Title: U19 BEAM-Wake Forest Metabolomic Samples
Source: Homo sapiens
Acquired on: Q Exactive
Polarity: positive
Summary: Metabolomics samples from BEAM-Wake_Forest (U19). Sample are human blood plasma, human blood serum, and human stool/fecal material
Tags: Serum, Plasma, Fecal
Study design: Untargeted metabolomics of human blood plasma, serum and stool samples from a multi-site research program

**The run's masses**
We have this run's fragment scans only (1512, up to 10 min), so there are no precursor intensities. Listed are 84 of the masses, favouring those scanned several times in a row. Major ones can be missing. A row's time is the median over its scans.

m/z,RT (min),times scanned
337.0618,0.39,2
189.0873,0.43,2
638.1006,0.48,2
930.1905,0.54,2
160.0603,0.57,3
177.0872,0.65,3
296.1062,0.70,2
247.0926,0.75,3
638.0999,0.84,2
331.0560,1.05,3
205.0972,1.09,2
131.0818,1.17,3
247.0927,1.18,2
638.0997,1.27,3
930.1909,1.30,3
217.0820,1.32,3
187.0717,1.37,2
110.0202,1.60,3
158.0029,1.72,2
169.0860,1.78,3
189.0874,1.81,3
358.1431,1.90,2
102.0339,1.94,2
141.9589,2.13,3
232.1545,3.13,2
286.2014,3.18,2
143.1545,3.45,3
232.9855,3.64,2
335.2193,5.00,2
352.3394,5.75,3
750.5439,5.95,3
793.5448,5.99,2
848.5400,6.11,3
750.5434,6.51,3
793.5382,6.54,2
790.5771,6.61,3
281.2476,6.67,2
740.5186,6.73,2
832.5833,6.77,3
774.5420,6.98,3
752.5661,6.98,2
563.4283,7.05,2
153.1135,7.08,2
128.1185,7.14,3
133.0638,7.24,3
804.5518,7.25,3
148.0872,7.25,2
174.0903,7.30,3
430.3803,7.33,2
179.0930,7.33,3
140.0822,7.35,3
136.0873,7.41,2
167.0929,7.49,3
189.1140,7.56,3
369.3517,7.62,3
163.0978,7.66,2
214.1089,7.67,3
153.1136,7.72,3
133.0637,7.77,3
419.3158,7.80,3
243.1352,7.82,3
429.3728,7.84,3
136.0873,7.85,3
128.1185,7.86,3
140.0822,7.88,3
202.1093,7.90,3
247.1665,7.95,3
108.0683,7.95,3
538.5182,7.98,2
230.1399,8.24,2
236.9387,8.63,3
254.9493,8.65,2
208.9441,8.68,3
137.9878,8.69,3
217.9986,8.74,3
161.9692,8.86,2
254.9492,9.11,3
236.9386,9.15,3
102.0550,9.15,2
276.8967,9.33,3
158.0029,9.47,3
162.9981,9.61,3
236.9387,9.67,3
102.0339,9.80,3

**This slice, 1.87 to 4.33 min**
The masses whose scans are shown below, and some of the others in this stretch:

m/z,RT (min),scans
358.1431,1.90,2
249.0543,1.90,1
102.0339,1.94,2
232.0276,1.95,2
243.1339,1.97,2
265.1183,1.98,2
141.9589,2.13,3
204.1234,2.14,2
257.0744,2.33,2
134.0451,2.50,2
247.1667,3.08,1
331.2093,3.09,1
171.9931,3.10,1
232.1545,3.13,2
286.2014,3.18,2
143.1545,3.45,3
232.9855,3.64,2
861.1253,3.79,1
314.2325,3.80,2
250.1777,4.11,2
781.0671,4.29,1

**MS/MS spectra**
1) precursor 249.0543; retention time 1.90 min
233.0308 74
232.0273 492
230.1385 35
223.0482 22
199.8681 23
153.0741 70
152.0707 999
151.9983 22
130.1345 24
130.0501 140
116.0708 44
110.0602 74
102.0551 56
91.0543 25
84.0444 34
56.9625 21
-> Likely Paracetamol sulfate, CC(=O)Nc1ccc(OS(=O)(=O)O)cc1 (C8H9NO5S, [M+NH4]+). Likely class: Organic sulfuric acids and derivatives.
Chance of each structure for C8H9NO5S [M+NH4]+:
Paracetamol sulfate, CC(=O)Nc1ccc(OS(=O)(=O)O)cc1, p=0.83
other, p=0.17
Peak formulas, by exact mass:
232.0273 C8H10NO5S+
152.0707 C8H10NO2+ (*Oc1ccc(NC(C)=O)cc1)
130.0501 C5H8NO3+
116.0708 C5H10NO2+
110.0602 C6H8NO+
102.0551 C4H8NO2+

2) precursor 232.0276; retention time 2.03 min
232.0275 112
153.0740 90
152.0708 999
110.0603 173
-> Elutes with scan 1, and the two masses fit one molecule, C8H9NO5S, as [M+NH4]+ there and [M+H]+ here. Paracetamol sulfate, CC(=O)Nc1ccc(OS(=O)(=O)O)cc1; C8H9NO5S, [M+H]+. No standard was run. Likely class: Organic sulfuric acids and derivatives.
Chance of each structure for C8H9NO5S [M+H]+:
Paracetamol sulfate, CC(=O)Nc1ccc(OS(=O)(=O)O)cc1, p=0.91
other, p=0.09
Peak formulas, by exact mass:
232.0275 C8H10NO5S+ precursor
152.0708 C8H10NO2+ (*Oc1ccc(NC(C)=O)cc1)
110.0603 C6H8NO+

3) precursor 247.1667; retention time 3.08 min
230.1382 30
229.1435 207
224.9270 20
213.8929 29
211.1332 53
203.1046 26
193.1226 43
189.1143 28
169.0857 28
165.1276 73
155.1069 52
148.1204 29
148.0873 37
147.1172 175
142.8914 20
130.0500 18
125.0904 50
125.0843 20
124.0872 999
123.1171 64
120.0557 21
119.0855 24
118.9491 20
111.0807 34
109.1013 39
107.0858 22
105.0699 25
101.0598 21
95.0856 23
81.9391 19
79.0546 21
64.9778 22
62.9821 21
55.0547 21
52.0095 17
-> Tentative composition C12H19N6+.
Peak formulas, by exact mass:
124.0872 C6H10N3+

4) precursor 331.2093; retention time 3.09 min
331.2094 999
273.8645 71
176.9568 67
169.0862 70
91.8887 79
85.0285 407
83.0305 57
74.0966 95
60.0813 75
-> [M+Na]+ of C15H32O6; best candidate, uncertain: 1,2,3-Tris((1-ethoxy)ethoxy)propane, CCOC(C)OCC(COC(C)OCC)OC(C)OCC.
Chance of each structure for C15H32O6 [M+Na]+:
1,2,3-Tris((1-ethoxy)ethoxy)propane, CCOC(C)OCC(COC(C)OCC)OC(C)OCC, p=0.59
other, p=0.41
Peak formulas, by exact mass:
331.2094 C15H32NaO6+ precursor
169.0862 C9H13O3+
85.0285 C4H5O2+

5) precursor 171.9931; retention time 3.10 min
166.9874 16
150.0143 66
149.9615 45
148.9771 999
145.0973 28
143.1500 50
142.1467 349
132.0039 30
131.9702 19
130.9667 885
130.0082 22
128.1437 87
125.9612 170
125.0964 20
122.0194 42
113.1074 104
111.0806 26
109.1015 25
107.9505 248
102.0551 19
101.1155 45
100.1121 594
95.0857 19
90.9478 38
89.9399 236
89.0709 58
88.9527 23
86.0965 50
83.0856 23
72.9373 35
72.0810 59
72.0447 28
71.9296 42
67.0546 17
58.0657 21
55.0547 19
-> Likely inorganic or metal-containing ion.

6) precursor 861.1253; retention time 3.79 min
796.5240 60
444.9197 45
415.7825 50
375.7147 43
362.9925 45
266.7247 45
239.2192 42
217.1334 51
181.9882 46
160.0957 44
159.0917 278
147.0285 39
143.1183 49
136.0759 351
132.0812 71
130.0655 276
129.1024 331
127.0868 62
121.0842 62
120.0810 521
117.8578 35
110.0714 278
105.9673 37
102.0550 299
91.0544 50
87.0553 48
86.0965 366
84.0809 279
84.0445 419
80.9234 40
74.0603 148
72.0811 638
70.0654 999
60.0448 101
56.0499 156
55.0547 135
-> Small ions: 159.0917 C10H11N2+, 136.0759 C8H10NO+, 132.0812 C9H10N+, 130.0655 C9H8N+, 129.1024 C6H13N2O+, 127.0868 C6H11N2O+, 120.0810 C8H10N+, 110.0714 C5H8N3+, 102.0550 C4H8NO2+, 91.0544 C7H7+, 86.0965 C5H12N+, 84.0809 C5H10N+, 84.0445 C4H6NO+, 74.0603 C3H8NO+, 72.0811 C4H10N+, 70.0654 C4H8N+, 60.0448 C2H6NO+, 56.0499 C3H6N+, 55.0547 C4H7+. Often a marker: 159.0917 (tryptophan immonium), 136.0759 (tyrosine immonium), 130.0655 (indole methylene); isomers are possible. Formula: undetermined. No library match.

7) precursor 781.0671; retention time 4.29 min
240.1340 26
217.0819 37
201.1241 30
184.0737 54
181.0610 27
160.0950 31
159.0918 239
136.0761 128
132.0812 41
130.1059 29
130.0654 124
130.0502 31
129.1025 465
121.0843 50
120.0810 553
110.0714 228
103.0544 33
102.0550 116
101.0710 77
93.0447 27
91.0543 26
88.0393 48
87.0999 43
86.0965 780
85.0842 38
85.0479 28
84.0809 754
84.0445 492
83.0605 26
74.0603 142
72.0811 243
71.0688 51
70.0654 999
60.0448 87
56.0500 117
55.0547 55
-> Small ions: 159.0918 C10H11N2+, 136.0761 C8H10NO+, 130.0654 C9H8N+, 129.1025 C6H13N2O+, 120.0810 C8H10N+, 110.0714 C5H8N3+, 102.0550 C4H8NO2+, 101.0710 C4H9N2O+, 86.0965 C5H12N+, 84.0809 C5H10N+, 84.0445 C4H6NO+, 74.0603 C3H8NO+, 72.0811 C4H10N+, 70.0654 C4H8N+, 60.0448 C2H6NO+, 56.0500 C3H6N+, 55.0547 C4H7+. Often a marker: 159.0918 (tryptophan immonium), 120.0810 (phenylalanine immonium), 110.0714 (histidine immonium); isomers are possible. Formula: undetermined. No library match.

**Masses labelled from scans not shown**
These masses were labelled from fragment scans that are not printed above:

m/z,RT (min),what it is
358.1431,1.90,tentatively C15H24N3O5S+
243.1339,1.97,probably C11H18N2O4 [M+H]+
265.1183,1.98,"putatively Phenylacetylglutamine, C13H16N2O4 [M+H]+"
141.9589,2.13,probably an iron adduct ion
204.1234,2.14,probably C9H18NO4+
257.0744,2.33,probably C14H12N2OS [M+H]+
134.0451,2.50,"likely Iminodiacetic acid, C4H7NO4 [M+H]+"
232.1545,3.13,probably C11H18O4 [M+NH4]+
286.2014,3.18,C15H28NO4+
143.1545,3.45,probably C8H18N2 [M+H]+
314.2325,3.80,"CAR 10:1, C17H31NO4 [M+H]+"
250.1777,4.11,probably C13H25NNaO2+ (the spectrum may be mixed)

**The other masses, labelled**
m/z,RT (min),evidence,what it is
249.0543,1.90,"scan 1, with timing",probably [M+NH4]+ of the molecule that gives 232.0276 (Paracetamol sulfate)
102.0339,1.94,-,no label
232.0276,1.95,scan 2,"Paracetamol sulfate, C8H9NO5S [M+H]+"
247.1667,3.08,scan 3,tentatively C12H19N6+
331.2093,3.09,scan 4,"tentatively 1,2,3-Tris((1-ethoxy)ethoxy)propane, C15H32O6 [M+Na]+"
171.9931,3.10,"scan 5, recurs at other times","probably an inorganic or metal-containing ion (perhaps background, or a peak's tail)"
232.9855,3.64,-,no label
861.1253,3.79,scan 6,no label
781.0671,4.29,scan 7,no label

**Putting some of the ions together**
- At 1.95 min, 2 masses probably come from one molecule, Paracetamol sulfate (C8H9NO5S): 232.0276 [M+H]+ and 249.0543 [M+NH4]+.